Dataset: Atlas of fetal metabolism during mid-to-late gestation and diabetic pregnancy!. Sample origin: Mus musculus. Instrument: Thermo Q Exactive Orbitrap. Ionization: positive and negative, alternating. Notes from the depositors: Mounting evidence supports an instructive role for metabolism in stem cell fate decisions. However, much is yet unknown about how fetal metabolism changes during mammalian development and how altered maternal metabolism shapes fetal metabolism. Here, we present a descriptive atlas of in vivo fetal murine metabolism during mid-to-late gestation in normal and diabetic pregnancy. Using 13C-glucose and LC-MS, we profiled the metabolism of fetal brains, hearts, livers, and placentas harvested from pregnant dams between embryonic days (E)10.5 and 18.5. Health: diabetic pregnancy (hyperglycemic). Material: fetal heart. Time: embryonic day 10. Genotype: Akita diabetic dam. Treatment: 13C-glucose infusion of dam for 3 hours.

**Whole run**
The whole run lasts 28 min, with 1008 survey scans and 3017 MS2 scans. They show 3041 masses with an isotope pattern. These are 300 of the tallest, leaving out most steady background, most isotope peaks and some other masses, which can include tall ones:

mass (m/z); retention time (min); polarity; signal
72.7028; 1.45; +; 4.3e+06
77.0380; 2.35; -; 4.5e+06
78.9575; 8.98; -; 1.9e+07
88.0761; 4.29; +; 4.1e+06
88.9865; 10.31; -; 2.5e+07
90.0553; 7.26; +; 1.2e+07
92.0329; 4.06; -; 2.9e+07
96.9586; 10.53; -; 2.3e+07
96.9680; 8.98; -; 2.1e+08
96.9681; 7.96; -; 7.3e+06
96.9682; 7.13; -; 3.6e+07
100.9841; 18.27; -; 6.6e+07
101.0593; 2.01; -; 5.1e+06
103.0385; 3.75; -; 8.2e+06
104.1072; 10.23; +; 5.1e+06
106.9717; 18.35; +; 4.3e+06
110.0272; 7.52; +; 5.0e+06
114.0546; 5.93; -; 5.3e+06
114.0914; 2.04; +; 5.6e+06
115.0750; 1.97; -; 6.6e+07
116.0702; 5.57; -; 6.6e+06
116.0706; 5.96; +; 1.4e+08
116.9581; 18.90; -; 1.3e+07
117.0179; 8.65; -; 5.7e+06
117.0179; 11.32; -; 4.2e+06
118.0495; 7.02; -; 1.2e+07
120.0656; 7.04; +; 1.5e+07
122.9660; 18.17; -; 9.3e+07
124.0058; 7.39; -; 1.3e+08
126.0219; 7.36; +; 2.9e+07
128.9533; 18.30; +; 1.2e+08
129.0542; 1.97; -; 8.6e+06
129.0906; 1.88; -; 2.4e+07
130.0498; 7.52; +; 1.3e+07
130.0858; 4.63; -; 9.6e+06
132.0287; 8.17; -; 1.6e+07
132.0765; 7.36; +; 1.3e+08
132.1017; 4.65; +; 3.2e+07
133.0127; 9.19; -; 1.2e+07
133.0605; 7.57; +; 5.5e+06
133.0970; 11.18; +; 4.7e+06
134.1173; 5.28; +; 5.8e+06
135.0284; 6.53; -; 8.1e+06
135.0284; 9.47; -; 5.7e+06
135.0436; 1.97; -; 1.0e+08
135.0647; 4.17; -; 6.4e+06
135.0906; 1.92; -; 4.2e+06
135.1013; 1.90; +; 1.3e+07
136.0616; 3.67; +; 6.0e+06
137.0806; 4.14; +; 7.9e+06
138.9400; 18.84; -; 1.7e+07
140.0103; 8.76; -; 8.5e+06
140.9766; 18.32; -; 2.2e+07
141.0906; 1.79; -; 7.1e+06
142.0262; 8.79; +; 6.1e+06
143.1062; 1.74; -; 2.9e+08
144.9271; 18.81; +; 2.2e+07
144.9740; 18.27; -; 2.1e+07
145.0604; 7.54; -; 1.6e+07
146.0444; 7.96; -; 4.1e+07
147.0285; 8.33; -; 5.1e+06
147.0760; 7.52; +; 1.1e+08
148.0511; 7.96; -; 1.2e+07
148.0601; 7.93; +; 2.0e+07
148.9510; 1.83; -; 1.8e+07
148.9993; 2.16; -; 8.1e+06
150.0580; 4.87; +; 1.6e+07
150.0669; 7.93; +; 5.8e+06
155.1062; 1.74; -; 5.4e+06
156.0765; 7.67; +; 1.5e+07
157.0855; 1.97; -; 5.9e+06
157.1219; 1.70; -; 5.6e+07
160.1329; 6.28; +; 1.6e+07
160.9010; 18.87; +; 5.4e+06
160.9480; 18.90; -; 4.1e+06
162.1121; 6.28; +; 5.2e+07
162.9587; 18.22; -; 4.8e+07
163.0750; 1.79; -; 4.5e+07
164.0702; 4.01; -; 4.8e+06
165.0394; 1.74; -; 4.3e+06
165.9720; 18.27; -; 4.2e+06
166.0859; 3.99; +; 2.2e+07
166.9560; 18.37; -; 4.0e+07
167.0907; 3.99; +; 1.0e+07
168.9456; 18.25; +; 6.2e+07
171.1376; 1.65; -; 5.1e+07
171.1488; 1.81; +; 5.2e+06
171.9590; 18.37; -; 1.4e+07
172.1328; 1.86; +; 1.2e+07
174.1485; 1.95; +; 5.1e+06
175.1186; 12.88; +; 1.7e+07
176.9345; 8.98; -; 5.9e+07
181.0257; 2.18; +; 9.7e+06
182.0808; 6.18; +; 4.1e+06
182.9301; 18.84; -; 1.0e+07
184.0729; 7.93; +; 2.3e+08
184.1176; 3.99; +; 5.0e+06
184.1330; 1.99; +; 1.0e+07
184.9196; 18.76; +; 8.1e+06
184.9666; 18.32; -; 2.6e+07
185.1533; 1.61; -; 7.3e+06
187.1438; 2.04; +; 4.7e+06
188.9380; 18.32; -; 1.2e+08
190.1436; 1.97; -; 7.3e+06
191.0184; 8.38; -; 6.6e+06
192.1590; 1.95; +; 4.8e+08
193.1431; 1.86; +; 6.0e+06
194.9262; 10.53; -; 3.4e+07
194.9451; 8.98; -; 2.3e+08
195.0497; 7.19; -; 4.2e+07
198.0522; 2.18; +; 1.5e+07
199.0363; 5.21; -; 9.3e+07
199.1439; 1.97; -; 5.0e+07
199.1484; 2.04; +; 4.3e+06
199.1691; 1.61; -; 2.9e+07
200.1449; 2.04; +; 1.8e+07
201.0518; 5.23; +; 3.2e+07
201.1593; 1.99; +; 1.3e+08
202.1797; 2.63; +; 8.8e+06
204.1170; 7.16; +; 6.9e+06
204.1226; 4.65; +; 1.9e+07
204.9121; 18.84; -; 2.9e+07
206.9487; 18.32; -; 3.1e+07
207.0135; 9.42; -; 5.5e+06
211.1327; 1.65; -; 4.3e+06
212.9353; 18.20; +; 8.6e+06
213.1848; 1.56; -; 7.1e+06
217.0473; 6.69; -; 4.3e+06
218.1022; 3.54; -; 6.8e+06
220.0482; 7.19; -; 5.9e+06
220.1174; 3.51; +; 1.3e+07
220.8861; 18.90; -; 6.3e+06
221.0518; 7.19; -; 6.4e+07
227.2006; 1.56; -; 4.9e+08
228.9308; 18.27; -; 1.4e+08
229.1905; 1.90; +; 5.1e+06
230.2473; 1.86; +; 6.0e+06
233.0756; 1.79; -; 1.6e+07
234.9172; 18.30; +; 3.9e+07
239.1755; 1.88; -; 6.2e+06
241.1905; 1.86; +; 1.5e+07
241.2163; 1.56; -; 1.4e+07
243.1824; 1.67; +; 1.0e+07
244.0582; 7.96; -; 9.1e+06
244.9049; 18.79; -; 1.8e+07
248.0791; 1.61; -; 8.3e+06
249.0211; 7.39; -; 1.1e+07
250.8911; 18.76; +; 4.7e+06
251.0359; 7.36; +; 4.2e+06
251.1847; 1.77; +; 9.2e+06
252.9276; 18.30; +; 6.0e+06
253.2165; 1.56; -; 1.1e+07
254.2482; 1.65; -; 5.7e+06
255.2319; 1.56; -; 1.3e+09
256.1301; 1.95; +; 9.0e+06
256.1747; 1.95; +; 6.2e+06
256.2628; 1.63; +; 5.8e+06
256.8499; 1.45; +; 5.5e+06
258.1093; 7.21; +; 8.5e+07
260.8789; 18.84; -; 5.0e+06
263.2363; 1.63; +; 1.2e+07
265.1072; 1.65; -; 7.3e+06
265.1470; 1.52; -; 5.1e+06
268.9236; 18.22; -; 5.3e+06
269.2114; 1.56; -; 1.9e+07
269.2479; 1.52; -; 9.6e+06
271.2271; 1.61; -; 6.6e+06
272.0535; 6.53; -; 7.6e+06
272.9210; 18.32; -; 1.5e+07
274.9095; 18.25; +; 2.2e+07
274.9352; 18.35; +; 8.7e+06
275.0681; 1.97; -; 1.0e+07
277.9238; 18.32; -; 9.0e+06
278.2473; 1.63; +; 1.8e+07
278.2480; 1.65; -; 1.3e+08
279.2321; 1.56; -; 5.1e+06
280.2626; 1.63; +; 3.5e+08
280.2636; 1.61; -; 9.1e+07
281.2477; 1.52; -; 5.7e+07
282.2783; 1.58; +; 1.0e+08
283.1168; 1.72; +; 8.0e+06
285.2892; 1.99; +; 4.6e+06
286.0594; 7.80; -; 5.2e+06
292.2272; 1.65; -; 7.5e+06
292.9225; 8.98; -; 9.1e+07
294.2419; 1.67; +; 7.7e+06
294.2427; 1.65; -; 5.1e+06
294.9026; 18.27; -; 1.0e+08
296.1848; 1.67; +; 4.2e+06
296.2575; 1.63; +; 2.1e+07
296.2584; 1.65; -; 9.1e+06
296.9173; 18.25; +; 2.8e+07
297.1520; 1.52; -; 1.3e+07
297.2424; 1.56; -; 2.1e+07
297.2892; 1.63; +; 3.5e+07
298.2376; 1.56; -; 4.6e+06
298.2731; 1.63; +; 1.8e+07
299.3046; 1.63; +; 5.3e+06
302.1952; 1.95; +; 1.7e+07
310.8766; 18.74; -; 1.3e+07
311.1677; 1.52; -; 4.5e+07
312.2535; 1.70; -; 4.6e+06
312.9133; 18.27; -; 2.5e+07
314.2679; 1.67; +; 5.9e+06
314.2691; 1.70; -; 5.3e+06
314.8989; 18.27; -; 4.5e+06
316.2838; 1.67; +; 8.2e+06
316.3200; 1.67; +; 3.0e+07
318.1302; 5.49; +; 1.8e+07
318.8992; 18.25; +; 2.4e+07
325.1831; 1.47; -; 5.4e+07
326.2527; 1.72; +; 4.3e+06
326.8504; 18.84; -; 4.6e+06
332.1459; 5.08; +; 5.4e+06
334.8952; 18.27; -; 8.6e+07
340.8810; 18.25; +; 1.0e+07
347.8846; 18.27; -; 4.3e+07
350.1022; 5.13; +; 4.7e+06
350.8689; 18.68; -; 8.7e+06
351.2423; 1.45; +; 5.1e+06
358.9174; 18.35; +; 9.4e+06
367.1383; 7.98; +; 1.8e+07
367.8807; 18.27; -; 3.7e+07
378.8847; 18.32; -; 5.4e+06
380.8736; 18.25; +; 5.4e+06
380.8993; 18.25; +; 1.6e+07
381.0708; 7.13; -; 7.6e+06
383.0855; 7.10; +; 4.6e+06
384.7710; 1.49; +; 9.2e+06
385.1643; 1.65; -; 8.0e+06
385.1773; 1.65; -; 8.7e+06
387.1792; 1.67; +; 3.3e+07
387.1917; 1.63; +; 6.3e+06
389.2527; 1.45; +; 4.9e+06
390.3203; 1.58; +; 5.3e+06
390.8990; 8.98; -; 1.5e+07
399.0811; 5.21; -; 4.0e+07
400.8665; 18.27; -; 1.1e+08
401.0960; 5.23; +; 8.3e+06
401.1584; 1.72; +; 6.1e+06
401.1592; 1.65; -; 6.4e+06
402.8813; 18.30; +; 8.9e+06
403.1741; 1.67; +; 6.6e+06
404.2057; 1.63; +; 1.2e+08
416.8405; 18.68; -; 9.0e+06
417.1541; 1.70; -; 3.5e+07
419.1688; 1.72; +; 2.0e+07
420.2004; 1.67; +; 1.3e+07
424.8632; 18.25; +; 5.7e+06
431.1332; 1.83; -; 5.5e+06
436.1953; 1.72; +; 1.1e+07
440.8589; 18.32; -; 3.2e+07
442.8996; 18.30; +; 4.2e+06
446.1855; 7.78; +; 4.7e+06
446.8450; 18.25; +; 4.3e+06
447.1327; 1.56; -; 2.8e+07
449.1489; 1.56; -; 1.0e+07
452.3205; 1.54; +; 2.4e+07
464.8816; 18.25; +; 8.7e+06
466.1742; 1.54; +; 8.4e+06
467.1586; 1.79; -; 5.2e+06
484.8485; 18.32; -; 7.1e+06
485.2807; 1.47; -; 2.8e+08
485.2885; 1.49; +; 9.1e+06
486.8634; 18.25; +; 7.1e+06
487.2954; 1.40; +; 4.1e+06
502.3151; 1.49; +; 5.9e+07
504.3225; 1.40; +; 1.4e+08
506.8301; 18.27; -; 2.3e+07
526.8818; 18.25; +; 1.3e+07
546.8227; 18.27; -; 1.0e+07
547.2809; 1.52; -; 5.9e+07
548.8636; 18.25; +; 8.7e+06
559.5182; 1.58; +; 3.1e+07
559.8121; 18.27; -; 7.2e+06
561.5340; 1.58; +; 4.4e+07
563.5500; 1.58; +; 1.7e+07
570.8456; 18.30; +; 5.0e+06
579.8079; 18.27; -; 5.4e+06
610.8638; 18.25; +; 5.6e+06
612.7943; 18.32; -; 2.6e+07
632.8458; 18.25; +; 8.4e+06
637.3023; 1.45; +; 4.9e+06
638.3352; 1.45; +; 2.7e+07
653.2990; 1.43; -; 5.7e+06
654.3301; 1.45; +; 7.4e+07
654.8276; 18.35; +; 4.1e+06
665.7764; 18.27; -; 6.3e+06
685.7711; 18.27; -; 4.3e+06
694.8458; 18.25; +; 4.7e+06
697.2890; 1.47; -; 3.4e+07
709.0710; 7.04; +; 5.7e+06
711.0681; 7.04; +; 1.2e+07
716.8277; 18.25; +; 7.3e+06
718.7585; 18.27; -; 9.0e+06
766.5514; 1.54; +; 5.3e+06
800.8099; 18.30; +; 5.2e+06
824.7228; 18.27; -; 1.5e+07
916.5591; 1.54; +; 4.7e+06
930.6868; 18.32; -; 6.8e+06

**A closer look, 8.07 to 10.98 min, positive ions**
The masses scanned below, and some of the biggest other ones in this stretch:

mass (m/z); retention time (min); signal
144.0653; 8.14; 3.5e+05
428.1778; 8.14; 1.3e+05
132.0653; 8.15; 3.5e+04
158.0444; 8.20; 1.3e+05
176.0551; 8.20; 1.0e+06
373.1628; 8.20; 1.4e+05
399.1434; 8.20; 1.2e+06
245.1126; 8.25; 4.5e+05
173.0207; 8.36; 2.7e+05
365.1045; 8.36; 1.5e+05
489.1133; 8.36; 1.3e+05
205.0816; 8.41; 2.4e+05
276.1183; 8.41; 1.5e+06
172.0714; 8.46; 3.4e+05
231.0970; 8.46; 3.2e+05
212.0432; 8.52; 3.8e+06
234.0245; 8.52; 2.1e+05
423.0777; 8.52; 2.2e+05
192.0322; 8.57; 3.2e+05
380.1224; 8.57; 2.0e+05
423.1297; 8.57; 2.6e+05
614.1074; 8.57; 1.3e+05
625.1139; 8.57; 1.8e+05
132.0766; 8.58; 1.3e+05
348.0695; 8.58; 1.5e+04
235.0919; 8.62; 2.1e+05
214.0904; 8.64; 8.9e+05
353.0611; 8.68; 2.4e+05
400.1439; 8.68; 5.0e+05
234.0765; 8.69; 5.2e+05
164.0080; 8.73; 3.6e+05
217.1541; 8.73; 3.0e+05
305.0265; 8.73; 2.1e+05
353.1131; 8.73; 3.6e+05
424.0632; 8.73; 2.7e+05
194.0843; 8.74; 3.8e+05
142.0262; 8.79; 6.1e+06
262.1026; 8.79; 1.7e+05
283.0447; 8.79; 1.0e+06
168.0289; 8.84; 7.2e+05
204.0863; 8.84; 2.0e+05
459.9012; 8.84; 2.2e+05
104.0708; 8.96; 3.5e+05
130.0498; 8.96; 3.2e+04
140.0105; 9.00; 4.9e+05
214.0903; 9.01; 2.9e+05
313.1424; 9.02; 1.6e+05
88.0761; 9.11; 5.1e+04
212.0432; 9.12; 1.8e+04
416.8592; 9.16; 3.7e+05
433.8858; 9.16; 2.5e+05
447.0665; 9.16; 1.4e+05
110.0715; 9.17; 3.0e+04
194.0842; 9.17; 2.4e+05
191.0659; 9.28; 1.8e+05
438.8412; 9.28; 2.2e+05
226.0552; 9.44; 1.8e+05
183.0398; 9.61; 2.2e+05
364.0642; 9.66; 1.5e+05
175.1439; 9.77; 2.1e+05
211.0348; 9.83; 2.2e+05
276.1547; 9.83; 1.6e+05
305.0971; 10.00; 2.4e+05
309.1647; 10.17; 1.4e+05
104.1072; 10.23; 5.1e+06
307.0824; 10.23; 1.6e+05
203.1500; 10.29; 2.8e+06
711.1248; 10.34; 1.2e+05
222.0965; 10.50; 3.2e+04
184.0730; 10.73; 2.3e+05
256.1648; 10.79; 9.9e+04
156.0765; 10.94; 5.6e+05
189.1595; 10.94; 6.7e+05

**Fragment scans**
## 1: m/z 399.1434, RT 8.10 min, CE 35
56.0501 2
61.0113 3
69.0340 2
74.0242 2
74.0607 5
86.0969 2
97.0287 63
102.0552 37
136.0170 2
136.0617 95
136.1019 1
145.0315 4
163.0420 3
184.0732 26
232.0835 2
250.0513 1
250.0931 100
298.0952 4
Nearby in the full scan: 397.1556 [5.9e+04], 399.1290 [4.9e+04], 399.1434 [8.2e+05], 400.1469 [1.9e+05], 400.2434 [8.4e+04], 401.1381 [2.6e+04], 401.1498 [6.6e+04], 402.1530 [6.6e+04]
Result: Neutral formula C15H22N6O5S ([M+H]+); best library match S-adenosyl-L-methionine, SMILES C[S+](CCC(N)C(=O)[O-])CC1OC(n2cnc3c(N)ncnc32)C(O)C1O.
Peaks: 250.0931: C10H12N5O3+ from *CC1OC(n2cnc3c(N)ncnc32)C(O)C1O | 232.0835: C10H10N5O2+ | 163.0420: C6H11O3S+ | 145.0315: C6H9O2S+ | 136.0617: C5H6N5+ protonated adenine | 102.0552: C4H8NO2+ | 97.0287: C5H5O2+ | 74.0607: C3H8NO+ | 74.0242: C2H4NO2+ | 69.0340: C4H5O+ | 61.0113: C2H5S+ | 56.0501: C3H6N+

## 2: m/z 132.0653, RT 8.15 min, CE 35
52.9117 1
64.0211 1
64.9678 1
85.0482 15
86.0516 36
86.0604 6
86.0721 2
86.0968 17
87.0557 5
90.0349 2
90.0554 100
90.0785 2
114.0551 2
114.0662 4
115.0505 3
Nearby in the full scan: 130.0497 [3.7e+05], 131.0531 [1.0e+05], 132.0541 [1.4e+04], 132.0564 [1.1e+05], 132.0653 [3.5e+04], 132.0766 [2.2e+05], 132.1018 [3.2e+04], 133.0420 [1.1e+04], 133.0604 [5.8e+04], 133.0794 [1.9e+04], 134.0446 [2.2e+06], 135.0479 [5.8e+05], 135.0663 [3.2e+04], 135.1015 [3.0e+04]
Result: Likely formula C5H9NO3 ([M+H]+, ion C5H10NO3+).
Possible structures for C5H9NO3 [M+H]+ (probability): N-acetylalanine, CC(=O)NC(C)C(=O)O, p=0.39 | something else, p=0.61
Peaks: 90.0554: C3H8NO2+ (C2H2O lost) | 86.0604: C4H8NO+ (CH2O2 lost)

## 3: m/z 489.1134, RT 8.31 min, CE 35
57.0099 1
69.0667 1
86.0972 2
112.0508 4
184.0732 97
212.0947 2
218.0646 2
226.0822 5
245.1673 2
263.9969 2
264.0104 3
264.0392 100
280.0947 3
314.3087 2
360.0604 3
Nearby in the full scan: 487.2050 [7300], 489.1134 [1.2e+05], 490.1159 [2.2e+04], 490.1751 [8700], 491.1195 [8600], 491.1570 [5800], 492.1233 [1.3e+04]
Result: Level 2: Citicoline | C14H27N4O11P2 | [M]+ | C[N+](C)(C)CCOP(=O)(O)OP(=O)(O)OCC1OC(n2ccc(N)nc2=O)C(O)C1O.
Peaks: 226.0822: C9H12N3O4+ from *CC1OC(n2ccc(N)nc2=O)C(O)C1O | 184.0732: C5H15NO4P+ phosphocholine head group | 112.0508: C4H6N3O+ from *n1ccc(N)nc1=O

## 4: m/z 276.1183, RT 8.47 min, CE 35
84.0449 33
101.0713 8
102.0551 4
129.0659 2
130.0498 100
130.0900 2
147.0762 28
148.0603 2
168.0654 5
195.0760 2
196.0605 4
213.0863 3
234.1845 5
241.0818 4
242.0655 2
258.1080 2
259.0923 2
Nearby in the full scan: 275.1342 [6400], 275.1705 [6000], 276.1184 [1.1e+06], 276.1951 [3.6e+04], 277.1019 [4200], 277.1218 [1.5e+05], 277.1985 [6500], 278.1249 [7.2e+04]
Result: The ion is C10H18N3O6+. Class: Carboxylic acids and derivatives.
Peaks: 168.0654: C8H10NO3+ | 147.0762: C5H11N2O3+ | 130.0498: C5H8NO3+ | 101.0713: C4H9N2O+ | 84.0449: C4H6NO+

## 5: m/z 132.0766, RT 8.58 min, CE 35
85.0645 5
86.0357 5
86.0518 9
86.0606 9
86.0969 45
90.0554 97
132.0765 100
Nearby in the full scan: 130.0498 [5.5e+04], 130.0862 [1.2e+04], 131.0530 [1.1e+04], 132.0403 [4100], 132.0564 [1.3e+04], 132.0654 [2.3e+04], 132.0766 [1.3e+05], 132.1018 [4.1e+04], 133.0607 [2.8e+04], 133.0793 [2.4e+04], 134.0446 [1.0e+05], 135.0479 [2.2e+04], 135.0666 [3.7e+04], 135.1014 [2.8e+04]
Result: Small ions: 90.0554 C3H8NO2+, 86.0606 C4H8NO+.

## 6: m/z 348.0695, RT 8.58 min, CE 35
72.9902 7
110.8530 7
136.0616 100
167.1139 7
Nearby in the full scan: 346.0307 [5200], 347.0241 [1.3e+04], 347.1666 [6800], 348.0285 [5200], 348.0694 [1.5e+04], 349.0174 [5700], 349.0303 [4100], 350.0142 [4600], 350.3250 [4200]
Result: Likely formula C10H14N5O7P ([M+H]+, ion C10H15N5O7P+).
Peaks: 136.0616: C5H6N5+

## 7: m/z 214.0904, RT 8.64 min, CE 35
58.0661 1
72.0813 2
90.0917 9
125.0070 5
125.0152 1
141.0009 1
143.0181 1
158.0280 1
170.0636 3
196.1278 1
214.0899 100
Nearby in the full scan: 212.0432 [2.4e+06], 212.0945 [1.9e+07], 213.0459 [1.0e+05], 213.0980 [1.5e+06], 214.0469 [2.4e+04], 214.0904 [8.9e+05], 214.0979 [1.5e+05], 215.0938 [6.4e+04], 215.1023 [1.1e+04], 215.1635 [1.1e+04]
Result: Best ion formula, uncertain: C7H18NO4S+. The selected precursor is its M+2 isotope peak.

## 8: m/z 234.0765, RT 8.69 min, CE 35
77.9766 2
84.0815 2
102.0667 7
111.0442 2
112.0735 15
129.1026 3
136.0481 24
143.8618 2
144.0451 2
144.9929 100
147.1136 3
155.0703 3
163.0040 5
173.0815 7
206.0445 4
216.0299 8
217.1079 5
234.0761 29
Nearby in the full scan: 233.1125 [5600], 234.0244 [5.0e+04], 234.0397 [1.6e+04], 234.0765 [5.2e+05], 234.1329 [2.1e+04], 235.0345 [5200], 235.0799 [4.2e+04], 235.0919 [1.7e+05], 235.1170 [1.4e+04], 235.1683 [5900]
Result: Tentatively C[N+](C)(CCO)CCCS(=O)(=O)[O-] (C7H17NO4S, [M+Na]+).
Possible structures for C7H17NO4S [M+Na]+ (probability): C[N+](C)(CCO)CCCS(=O)(=O)[O-], p=0.56 | something else, p=0.44
Peaks: 234.0761: C7H17NNaO4S+ (precursor) | 163.0040: C3H8NaO4S+ (C4H9N lost) | 144.9929: C3H6NaO3S+ (C4H11NO lost) | 112.0735: C4H11NNaO+

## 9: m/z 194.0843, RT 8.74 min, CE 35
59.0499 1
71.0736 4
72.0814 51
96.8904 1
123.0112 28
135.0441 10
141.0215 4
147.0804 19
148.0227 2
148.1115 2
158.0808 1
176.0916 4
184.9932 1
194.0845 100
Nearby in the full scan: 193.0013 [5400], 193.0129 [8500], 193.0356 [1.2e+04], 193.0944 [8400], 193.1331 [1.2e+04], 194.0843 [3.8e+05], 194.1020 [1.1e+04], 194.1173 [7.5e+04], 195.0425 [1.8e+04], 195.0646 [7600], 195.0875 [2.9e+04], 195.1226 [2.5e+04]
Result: Best ion formula, uncertain: C7H16NO3S+.
Peaks: 194.0845: C7H16NO3S+ (precursor) | 123.0112: C3H7O3S+ (C4H9N lost) | 72.0814: C4H10N+

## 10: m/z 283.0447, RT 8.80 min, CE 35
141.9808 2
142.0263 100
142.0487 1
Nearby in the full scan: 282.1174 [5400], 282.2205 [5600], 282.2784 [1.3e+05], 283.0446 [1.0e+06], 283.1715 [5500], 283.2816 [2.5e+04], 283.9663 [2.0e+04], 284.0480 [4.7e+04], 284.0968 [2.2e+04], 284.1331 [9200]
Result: The ion is C4H17N2O8P2+.
Peaks: 142.0263: C2H9NO4P+

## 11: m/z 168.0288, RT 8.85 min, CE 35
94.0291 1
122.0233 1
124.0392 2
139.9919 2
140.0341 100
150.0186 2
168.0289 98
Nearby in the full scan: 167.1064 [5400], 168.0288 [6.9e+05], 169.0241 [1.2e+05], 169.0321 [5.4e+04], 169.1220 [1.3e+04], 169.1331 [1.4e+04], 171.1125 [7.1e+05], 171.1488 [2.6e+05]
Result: Tentatively 2,6-Pyridinedicarboxylic acid, O=C(O)c1cccc(C(=O)O)n1 (C7H5NO4, [M+H]+).
Possible structures for C7H5NO4 [M+H]+ (probability): 2,6-Pyridinedicarboxylic acid, O=C(O)c1cccc(C(=O)O)n1, p=0.52 | 6-formyl-5-hydroxypyridine-2-carboxylic acid, O=Cc1nc(C(=O)O)ccc1O, p=0.05 | 6-formyl-4-oxo-1H-pyridine-2-carboxylic acid, O=Cc1cc(=O)cc(C(=O)O)[nH]1, p=0.03 | something else, p=0.40
Peaks: 168.0289: C7H6NO4+ (precursor) | 140.0341: C6H6NO3+ (CO lost)

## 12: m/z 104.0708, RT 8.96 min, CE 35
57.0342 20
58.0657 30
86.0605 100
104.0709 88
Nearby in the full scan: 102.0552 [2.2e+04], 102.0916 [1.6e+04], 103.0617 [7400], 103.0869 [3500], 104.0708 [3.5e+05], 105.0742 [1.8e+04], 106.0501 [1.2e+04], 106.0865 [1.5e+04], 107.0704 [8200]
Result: Tentatively 3-aminoisobutanoic acid, CC(CN)C(=O)O (C4H9NO2, [M+H]+).
Possible structures for C4H9NO2 [M+H]+ (probability): 3-aminoisobutanoic acid, CC(CN)C(=O)O, p=0.62 | something else, p=0.38
Peaks: 104.0709: C4H10NO2+ (precursor) | 86.0605: C4H8NO+ (H2O lost) | 58.0657: C3H8N+ (CH2O2 lost) | 57.0342: C3H5O+ (CH5NO lost)

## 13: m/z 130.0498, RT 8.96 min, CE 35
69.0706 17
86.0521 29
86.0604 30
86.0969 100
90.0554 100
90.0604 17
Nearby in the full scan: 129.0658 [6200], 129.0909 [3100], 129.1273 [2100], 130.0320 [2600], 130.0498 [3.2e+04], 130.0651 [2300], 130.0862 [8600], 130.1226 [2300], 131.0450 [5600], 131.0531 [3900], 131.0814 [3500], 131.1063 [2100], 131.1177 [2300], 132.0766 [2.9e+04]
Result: Best ion formula, uncertain: C5H8NO3+. May be an in-source fragment. Some main peaks are unassigned, so the spectrum may be mixed.

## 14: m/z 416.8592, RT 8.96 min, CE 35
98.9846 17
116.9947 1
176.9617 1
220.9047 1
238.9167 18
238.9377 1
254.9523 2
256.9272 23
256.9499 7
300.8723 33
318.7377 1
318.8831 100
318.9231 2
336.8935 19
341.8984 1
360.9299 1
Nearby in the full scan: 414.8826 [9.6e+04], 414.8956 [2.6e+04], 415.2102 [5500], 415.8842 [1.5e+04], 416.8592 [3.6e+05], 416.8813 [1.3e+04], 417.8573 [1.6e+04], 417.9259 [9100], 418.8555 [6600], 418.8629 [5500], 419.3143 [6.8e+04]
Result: Reads as inorganic or metal-containing ion.

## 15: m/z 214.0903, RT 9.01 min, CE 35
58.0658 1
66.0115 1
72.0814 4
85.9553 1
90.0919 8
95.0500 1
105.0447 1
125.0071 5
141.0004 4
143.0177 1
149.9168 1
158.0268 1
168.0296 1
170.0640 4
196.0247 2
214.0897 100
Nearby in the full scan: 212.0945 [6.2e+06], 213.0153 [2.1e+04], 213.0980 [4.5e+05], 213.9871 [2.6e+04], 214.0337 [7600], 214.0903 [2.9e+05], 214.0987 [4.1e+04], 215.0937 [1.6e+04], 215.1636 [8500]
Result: Best ion formula, uncertain: C7H18NO4S+. The selected precursor is its M+2 isotope peak.

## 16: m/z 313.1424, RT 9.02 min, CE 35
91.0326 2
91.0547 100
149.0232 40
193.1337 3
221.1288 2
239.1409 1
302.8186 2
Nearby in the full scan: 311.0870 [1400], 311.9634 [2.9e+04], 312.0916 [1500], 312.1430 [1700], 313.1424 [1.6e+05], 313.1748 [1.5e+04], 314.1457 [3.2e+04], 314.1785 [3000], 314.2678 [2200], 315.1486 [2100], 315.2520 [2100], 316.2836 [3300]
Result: Likely Benzyl butyl phthalate, CCCCOC(=O)c1ccccc1C(=O)OCc1ccccc1 or a close isomer (C19H20O4, [M+H]+).
Peaks: 149.0232: C8H5O3+ | 91.0547: C7H7+

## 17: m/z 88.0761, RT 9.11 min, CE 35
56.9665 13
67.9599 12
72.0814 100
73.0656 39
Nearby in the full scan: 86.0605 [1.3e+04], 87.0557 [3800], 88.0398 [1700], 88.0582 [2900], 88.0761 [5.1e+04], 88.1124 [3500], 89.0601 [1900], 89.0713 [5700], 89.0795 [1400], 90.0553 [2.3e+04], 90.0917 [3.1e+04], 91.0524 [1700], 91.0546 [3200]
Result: The ion is C4H10NO+. This scan alone may not settle the call.

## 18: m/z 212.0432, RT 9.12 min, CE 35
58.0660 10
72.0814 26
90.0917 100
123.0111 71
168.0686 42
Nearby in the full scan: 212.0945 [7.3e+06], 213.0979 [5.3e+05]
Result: Best ion formula, uncertain: C4H11N3O5P+. The spectrum may be mixed.

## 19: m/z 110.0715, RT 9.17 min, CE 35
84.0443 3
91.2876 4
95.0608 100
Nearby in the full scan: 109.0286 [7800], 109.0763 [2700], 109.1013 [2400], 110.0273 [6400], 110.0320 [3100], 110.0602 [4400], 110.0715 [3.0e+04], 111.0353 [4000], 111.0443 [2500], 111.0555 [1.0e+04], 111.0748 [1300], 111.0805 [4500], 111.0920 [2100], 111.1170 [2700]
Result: Best ion formula, uncertain: C5H8N3+. This scan alone may not settle the call.

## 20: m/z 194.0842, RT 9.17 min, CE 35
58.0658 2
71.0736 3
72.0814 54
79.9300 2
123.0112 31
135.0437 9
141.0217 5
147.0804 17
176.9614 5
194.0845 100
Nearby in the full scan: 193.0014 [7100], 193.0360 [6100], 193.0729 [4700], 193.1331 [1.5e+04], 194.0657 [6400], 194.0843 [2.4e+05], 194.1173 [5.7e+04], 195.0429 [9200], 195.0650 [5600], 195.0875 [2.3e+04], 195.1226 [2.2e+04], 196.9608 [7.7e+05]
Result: Best ion formula, uncertain: C7H16NO3S+.
Peaks: 194.0845: C7H16NO3S+ (precursor) | 123.0112: C3H7O3S+ (C4H9N lost) | 72.0814: C4H10N+

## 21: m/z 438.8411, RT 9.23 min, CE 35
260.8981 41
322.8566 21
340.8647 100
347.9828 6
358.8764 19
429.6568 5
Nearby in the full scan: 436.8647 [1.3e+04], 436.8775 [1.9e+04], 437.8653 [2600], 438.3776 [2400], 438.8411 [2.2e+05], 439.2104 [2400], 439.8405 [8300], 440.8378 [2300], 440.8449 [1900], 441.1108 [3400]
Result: Reads as inorganic or metal-containing ion.

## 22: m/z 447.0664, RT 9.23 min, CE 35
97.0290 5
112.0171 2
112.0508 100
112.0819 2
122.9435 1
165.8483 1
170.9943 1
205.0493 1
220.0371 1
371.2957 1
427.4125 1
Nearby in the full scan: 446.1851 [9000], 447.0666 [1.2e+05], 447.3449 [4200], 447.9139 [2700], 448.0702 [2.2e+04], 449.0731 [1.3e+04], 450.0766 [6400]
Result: Likely Cdp-ethanolamine, NCCOP(=O)(O)OP(=O)(O)OCC1OC(n2ccc(N)nc2=O)C(O)C1O or a close isomer (C11H20N4O11P2, [M+H]+).
Possible structures for C11H20N4O11P2 [M+H]+ (probability): Cdp-ethanolamine, NCCOP(=O)(O)OP(=O)(O)OCC1OC(n2ccc(N)nc2=O)C(O)C1O, p=0.50 | NCCOP(=O)(OCC1OC(n2ccc(N)nc2=O)C(O)C1O)OP(=O)(O)O, p=0.04 | something else, p=0.46
Peaks: 112.0508: C4H6N3O+ | 97.0290: C5H5O2+

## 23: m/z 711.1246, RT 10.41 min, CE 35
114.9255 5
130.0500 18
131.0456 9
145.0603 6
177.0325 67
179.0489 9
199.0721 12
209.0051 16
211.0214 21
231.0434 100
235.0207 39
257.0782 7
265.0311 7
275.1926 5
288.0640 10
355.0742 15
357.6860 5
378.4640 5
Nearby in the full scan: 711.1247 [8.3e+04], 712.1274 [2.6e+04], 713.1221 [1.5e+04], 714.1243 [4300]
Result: Small ions: 145.0603 C5H9N2O3+, 130.0500 C5H8NO3+.

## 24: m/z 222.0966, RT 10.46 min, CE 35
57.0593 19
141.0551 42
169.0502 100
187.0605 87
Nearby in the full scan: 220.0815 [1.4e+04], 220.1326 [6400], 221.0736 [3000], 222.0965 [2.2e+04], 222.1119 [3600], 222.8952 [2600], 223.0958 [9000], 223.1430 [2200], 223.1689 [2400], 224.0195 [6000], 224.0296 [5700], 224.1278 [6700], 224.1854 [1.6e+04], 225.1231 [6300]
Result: The ion is C8H16NO6+.
Possible structures for C8H12O6 [M+NH4]+ (probability): pentane-1,3,5-tricarboxylic acid, O=C(O)CCC(CCC(=O)O)C(=O)O, p=0.11 | something else, p=0.89
Peaks: 187.0605: C8H11O5+ (H2O + NH3 lost) | 169.0502: C8H9O4+ (2 H2O + NH3 lost) | 141.0551: C7H9O3+

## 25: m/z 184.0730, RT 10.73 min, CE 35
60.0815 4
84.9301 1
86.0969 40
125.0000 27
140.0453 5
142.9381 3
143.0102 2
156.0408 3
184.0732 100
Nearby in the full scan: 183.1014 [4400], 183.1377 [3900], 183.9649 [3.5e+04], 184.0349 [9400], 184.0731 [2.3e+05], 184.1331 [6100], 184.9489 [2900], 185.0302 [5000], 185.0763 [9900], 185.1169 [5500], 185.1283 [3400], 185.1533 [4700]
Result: Phosphocholine, C[N+](C)(C)CCOP(=O)([O-])O; C5H15NO4P, [M]+. No standard was run.
Possible structures for C5H14NO4P [M]+ (probability): Phosphocholine, C[N+](C)(C)CCOP(=O)([O-])O, p=0.94 | something else, p=0.06
Peaks: 184.0732: C5H15NO4P+ (precursor) | 125.0000: C2H6O4P+ (C3H9N lost) | 86.0969: C5H12N+ (H3PO4 lost) | 60.0815: C3H10N+ protonated trimethylamine

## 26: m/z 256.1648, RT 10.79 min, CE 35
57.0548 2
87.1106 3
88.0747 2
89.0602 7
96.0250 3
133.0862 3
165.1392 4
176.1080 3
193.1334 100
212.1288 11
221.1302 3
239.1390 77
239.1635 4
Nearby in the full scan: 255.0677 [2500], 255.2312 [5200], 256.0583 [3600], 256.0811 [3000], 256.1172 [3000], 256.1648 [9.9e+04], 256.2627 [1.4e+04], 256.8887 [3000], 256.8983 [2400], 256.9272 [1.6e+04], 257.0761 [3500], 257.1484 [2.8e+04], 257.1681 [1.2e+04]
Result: Likely formula C12H18N2O3 ([M+NH4]+, ion C12H22N3O3+).
Peaks: 239.1390: C12H19N2O3+ (NH3 lost) | 212.1288: C11H18NO3+ (CH4N2 lost) | 193.1334: C11H17N2O+ (CH5NO2 lost) | 165.1392: C10H17N2+ (C2H5NO3 lost)

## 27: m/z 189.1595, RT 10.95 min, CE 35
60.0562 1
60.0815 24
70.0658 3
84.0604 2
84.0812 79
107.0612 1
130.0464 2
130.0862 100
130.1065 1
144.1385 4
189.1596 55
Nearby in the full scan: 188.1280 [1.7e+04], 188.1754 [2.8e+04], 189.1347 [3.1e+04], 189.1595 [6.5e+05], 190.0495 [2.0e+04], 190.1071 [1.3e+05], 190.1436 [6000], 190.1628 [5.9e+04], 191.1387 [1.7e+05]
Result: The ion is C9H21N2O2+.
Peaks: 189.1596: C9H21N2O2+ (precursor) | 144.1385: C8H18NO+ (CH3NO lost) | 130.0862: C6H12NO2+ (C3H9N lost) | 84.0812: C5H10N+ | 60.0815: C3H10N+

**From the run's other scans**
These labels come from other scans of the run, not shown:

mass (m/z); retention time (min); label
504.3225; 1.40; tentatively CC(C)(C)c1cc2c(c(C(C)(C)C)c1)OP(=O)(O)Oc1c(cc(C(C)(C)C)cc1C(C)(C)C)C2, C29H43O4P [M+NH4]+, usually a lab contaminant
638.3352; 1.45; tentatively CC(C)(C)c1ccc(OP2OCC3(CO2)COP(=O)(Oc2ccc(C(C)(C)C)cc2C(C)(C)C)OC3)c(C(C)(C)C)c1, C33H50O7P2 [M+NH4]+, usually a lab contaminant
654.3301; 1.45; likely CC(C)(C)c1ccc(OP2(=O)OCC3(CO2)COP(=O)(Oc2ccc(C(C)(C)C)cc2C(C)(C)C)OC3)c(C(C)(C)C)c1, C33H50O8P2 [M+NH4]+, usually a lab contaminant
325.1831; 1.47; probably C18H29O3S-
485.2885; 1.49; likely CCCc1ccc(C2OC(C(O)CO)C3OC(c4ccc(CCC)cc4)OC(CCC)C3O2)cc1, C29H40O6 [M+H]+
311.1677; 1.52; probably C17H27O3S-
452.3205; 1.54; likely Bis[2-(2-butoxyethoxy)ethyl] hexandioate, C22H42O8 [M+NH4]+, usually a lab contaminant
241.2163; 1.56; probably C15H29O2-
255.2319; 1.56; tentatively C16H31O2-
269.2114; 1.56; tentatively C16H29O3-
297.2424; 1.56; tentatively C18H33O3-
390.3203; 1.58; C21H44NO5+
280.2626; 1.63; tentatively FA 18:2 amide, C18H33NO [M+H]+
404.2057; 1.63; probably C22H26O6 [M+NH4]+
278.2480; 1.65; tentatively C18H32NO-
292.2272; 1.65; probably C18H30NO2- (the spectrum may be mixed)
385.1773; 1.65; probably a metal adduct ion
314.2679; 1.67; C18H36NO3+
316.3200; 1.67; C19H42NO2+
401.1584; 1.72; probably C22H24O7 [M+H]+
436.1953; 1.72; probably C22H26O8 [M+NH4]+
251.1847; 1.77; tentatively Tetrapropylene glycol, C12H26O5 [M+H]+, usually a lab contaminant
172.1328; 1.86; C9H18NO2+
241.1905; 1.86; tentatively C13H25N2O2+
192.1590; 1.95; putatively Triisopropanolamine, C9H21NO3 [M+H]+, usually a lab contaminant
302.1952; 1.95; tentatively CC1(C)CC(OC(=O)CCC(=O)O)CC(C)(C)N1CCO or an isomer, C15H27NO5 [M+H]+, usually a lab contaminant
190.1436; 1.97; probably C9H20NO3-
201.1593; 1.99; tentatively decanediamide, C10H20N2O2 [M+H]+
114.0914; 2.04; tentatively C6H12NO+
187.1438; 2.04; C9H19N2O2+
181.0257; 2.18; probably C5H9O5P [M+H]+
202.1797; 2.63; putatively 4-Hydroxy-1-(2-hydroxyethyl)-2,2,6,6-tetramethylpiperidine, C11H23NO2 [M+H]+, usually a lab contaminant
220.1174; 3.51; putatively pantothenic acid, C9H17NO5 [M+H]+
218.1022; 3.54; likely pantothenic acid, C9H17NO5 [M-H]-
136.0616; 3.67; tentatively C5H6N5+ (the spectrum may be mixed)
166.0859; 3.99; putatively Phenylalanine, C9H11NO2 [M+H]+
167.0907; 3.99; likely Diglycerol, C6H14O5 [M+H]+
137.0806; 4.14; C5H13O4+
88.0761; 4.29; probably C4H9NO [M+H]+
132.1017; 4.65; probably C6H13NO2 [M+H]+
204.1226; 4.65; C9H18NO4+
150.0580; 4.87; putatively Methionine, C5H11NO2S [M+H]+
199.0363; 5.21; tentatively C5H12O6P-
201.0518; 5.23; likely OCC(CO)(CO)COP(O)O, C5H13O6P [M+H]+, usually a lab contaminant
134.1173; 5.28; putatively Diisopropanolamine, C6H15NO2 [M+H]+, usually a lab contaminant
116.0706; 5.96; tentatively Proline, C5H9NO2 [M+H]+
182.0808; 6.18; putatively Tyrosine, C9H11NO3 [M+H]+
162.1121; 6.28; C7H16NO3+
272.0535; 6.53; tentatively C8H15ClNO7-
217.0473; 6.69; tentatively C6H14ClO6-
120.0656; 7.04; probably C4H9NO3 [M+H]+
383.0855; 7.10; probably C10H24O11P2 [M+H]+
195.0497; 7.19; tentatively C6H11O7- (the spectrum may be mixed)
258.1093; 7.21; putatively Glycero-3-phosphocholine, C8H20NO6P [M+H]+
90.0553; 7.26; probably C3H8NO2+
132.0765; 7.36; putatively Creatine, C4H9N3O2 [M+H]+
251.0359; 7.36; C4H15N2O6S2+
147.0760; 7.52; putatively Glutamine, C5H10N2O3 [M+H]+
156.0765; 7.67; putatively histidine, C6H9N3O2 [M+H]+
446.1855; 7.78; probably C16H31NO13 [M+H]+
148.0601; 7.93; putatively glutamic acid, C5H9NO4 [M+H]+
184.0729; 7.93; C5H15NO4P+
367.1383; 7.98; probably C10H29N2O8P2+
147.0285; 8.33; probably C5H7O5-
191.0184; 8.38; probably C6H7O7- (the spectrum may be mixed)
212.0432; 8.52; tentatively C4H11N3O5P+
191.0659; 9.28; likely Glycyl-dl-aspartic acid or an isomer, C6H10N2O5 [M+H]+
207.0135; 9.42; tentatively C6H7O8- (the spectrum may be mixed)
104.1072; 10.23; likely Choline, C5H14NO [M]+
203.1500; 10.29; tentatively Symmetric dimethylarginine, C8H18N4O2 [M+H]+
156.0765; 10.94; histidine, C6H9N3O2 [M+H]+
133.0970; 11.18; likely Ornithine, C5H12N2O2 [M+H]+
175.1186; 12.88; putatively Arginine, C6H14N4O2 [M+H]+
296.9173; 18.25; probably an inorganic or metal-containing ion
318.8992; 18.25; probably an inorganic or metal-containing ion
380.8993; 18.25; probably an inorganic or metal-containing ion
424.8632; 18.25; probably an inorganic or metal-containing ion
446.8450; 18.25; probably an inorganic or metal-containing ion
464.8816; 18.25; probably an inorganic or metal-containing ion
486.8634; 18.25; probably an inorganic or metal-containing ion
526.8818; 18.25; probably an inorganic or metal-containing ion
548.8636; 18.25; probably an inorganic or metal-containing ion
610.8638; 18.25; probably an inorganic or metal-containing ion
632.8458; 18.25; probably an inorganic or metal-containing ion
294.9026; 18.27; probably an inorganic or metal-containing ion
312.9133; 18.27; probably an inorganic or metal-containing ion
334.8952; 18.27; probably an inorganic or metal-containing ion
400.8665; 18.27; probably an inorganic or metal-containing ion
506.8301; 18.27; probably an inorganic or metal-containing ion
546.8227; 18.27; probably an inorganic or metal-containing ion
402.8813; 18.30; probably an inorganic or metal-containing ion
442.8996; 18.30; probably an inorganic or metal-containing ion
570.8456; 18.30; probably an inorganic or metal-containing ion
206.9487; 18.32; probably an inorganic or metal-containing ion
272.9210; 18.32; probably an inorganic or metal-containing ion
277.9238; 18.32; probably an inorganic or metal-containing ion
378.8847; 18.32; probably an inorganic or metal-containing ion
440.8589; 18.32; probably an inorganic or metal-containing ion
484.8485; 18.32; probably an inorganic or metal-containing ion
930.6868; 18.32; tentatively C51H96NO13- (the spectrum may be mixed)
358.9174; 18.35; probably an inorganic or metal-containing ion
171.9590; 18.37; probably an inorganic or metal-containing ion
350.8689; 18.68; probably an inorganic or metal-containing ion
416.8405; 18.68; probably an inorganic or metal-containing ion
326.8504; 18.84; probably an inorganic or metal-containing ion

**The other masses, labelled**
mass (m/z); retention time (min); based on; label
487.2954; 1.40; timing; probably [M+H]+ of the molecule that gives 504.3225 (C29H43O4P), usually a lab contaminant
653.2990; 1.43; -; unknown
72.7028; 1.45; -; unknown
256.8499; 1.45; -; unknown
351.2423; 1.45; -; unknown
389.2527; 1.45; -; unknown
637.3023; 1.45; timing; probably [M+H]+ of the molecule that gives 654.3301 (C33H50O8P2), usually a lab contaminant
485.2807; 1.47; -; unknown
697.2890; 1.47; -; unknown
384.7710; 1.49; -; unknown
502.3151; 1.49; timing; probably [M+NH4]+ of the molecule that gives 485.2885 (C29H40O6)
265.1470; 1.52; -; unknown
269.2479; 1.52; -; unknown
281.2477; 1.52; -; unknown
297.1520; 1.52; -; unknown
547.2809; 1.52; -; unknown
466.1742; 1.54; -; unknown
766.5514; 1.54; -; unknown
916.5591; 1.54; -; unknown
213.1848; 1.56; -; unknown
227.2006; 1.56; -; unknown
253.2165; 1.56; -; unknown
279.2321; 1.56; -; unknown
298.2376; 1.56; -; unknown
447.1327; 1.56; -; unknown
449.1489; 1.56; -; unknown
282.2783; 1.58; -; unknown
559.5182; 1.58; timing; probably [2M+H]+ of the molecule that gives 280.2626 (tentatively FA 18:2 amide)
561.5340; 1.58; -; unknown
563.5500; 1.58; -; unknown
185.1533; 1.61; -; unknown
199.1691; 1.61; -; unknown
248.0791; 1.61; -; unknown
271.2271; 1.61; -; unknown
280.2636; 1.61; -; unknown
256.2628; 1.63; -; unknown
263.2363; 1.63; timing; probably [M+H-NH3]+ of the molecule that gives 280.2626 (tentatively FA 18:2 amide)
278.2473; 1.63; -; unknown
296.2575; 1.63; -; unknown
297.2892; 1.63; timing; probably [M+NH4]+ of the molecule that gives 280.2626 (tentatively FA 18:2 amide)
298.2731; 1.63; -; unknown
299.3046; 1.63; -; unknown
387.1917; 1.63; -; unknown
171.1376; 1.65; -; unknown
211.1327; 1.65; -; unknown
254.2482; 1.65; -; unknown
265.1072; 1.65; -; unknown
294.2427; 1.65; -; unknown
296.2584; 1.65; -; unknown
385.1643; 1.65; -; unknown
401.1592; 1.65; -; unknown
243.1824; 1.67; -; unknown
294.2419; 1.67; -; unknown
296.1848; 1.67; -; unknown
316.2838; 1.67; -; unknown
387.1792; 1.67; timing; probably [M+H]+ of the molecule that gives 404.2057 (C22H26O6)
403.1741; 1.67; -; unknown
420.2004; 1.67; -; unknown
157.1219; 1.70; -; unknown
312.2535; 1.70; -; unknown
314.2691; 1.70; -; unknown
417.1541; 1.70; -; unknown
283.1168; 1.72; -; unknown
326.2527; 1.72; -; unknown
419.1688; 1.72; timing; probably [M+H]+ of the molecule that gives 436.1953 (C22H26O8)
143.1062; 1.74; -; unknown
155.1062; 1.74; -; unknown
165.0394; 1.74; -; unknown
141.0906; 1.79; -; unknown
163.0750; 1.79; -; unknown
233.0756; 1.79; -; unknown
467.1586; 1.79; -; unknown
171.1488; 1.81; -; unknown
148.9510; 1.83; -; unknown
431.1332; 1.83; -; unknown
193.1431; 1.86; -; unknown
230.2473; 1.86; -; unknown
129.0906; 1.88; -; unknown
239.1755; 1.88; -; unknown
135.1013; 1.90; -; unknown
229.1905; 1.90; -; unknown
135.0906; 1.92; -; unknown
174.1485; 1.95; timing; probably [M+H-H2O]+ of the molecule that gives 192.1590 (putatively Triisopropanolamine), usually a lab contaminant
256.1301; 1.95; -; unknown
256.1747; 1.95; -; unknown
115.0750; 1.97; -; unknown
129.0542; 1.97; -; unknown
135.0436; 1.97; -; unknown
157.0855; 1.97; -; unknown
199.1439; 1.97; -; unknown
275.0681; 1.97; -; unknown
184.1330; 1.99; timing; probably [M+H-NH3]+ of the molecule that gives 201.1593 (tentatively decanediamide)
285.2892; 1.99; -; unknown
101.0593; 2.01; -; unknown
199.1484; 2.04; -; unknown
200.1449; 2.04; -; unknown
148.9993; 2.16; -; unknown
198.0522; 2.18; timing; probably [M+NH4]+ of the molecule that gives 181.0257 (C5H9O5P)
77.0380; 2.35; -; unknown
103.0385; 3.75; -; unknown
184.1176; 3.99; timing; probably [M+NH4]+ of the molecule that gives 167.0907 (likely Diglycerol)
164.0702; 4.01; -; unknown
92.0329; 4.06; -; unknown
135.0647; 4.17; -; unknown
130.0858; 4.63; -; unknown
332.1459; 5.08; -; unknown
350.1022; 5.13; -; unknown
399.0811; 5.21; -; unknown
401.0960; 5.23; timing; probably [2M+H]+ of the molecule that gives 201.0518 (likely OCC(CO)(CO)COP(O)O), usually a lab contaminant
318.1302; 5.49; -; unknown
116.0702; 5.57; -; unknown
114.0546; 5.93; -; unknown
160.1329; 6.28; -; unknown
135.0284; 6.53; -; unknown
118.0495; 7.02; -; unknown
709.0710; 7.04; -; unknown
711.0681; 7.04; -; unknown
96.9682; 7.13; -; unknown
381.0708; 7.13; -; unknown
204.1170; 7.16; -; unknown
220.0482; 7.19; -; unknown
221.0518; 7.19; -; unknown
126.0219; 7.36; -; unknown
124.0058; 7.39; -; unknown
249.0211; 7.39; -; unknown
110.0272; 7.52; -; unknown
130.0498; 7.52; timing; probably [M+H-NH3]+ of the molecule that gives 147.0760 (putatively Glutamine)
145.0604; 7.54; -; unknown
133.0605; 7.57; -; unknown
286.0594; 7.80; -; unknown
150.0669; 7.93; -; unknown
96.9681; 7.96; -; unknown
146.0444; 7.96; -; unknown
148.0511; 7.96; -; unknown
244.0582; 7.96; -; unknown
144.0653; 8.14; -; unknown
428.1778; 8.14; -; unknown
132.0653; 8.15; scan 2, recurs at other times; probably C5H9NO3 [M+H]+ (perhaps background, or a peak's tail)
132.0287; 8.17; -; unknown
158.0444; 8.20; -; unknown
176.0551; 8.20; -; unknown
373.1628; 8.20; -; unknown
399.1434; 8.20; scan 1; putatively S-adenosyl-L-methionine, C15H22N6O5S [M+H]+
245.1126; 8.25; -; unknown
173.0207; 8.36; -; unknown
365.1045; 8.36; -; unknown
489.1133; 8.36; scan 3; putatively Citicoline, C14H27N4O11P2 [M]+
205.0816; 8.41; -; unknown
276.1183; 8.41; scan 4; C10H18N3O6+
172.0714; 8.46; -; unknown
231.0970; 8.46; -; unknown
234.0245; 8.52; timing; probably [M+Na]+ of the molecule that gives 212.0432 (tentatively C4H10N3O5P)
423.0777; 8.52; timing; probably [2M+H]+ of the molecule that gives 212.0432 (tentatively C4H10N3O5P)
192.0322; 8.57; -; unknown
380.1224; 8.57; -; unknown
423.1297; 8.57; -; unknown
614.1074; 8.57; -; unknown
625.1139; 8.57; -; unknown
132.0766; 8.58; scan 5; unknown
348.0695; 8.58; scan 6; probably C10H14N5O7P [M+H]+
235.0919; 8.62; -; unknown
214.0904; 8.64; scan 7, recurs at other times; perhaps an isotope peak of C7H18NO4S+ (perhaps background, or a peak's tail)
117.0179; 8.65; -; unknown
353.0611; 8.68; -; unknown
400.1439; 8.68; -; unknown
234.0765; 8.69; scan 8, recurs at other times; tentatively C[N+](C)(CCO)CCCS(=O)(=O)[O-], C7H17NO4S [M+Na]+, usually a lab contaminant (perhaps background, or a peak's tail)
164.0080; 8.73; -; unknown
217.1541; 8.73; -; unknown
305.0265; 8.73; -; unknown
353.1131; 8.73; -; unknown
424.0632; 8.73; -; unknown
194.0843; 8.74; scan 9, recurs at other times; tentatively C7H16NO3S+ (perhaps background, or a peak's tail)
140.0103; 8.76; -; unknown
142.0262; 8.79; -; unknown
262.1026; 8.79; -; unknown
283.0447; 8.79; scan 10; C4H17N2O8P2+
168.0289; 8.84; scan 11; tentatively 2,6-Pyridinedicarboxylic acid, C7H5NO4 [M+H]+
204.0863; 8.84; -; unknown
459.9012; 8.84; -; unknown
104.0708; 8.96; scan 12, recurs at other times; tentatively 3-aminoisobutanoic acid, C4H9NO2 [M+H]+ (perhaps background, or a peak's tail)
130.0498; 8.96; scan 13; tentatively C5H8NO3+ (the spectrum may be mixed)
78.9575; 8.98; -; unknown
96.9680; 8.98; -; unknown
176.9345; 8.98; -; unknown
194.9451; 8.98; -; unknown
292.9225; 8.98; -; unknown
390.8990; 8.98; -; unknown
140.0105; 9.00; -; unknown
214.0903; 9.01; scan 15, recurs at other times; perhaps an isotope peak of C7H18NO4S+ (perhaps background, or a peak's tail)
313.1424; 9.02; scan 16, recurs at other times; likely Benzyl butyl phthalate or an isomer, C19H20O4 [M+H]+, usually a lab contaminant (perhaps background, or a peak's tail)
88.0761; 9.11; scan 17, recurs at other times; probably C4H10NO+ (perhaps background, or a peak's tail)
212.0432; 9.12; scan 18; tentatively C4H11N3O5P+ (the spectrum may be mixed)
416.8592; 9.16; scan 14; probably an inorganic or metal-containing ion
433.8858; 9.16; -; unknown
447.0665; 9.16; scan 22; likely Cdp-ethanolamine or an isomer, C11H20N4O11P2 [M+H]+
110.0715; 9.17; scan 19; tentatively C5H8N3+
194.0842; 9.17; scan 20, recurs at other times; tentatively C7H16NO3S+ (perhaps background, or a peak's tail)
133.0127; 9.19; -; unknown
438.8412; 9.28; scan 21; probably an inorganic or metal-containing ion
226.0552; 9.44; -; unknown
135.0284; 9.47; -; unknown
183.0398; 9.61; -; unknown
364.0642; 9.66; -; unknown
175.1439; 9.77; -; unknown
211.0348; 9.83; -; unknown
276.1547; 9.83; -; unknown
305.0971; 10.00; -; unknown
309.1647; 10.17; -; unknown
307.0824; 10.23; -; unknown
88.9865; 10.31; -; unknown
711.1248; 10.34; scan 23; unknown
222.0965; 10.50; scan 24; C8H16NO6+
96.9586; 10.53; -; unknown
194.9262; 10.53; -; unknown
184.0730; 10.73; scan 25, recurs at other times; Phosphocholine, C5H15NO4P [M]+ (perhaps background, or a peak's tail)
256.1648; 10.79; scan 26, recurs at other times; probably C12H18N2O3 [M+NH4]+ (perhaps background, or a peak's tail)
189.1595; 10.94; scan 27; C9H21N2O2+
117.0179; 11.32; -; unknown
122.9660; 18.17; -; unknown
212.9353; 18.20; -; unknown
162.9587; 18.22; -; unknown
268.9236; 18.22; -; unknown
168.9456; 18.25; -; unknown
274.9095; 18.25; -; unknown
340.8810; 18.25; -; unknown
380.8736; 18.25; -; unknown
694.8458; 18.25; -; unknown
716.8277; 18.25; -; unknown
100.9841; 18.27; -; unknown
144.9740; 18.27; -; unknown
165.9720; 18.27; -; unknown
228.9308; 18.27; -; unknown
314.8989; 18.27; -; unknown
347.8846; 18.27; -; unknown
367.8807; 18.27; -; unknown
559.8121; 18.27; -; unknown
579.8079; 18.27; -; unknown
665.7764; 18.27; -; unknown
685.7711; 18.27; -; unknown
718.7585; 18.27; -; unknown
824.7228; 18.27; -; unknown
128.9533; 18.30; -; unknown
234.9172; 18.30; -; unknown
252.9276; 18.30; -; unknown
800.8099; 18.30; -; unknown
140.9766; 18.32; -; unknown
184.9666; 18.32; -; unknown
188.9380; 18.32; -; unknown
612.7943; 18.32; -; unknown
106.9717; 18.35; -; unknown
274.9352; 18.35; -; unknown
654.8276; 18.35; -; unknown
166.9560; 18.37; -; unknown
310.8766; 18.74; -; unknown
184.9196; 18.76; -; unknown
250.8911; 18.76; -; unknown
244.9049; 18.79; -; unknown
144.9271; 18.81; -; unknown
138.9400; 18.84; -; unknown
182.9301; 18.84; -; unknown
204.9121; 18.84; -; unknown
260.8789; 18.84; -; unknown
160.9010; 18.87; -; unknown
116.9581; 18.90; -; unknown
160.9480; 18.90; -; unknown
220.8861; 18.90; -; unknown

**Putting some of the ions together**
- At 1.40 min, 2 masses probably come from one molecule, tentatively CC(C)(C)c1cc2c(c(C(C)(C)C)c1)OP(=O)(O)Oc1c(cc(C(C)(C)C)cc1C(C)(C)C)C2 (C29H43O4P), usually a lab contaminant: 504.3225 [M+NH4]+ and 487.2954 [M+H]+.
- At 1.45 min, 2 masses probably come from one molecule, likely CC(C)(C)c1ccc(OP2(=O)OCC3(CO2)COP(=O)(Oc2ccc(C(C)(C)C)cc2C(C)(C)C)OC3)c(C(C)(C)C)c1 (C33H50O8P2), usually a lab contaminant: 654.3301 [M+NH4]+ and 637.3023 [M+H]+.
- At 1.49 min, 2 masses probably come from one molecule, likely CCCc1ccc(C2OC(C(O)CO)C3OC(c4ccc(CCC)cc4)OC(CCC)C3O2)cc1 (C29H40O6): 485.2885 [M+H]+ and 502.3151 [M+NH4]+.
- At 1.63 min, 4 masses probably come from one molecule, tentatively FA 18:2 amide (C18H33NO): 280.2626 [M+H]+, 297.2892 [M+NH4]+, 559.5182 [2M+H]+ and 263.2363 [M+H-NH3]+.
- At 1.63 min, 2 masses probably come from one molecule, C22H26O6: 404.2057 [M+NH4]+ and 387.1792 [M+H]+.
- At 1.72 min, 2 masses probably come from one molecule, C22H26O8: 436.1953 [M+NH4]+ and 419.1688 [M+H]+.
- At 1.95 min, 2 masses probably come from one molecule, putatively Triisopropanolamine (C9H21NO3), usually a lab contaminant: 192.1590 [M+H]+ and 174.1485 [M+H-H2O]+.
- At 1.99 min, 2 masses probably come from one molecule, tentatively decanediamide (C10H20N2O2): 201.1593 [M+H]+ and 184.1330 [M+H-NH3]+.
- At 2.18 min, 2 masses probably come from one molecule, C5H9O5P: 181.0257 [M+H]+ and 198.0522 [M+NH4]+.
- At 3.99 min, 2 masses probably come from one molecule, likely Diglycerol (C6H14O5): 167.0907 [M+H]+ and 184.1176 [M+NH4]+.
- At 5.23 min, 2 masses probably come from one molecule, likely OCC(CO)(CO)COP(O)O (C5H13O6P), usually a lab contaminant: 201.0518 [M+H]+ and 401.0960 [2M+H]+.
- At 7.52 min, 2 masses probably come from one molecule, putatively Glutamine (C5H10N2O3): 147.0760 [M+H]+ and 130.0498 [M+H-NH3]+.
- At 8.52 min, 3 masses probably come from one molecule, C4H10N3O5P: 212.0432 [M+H]+, 234.0245 [M+Na]+ and 423.0777 [2M+H]+.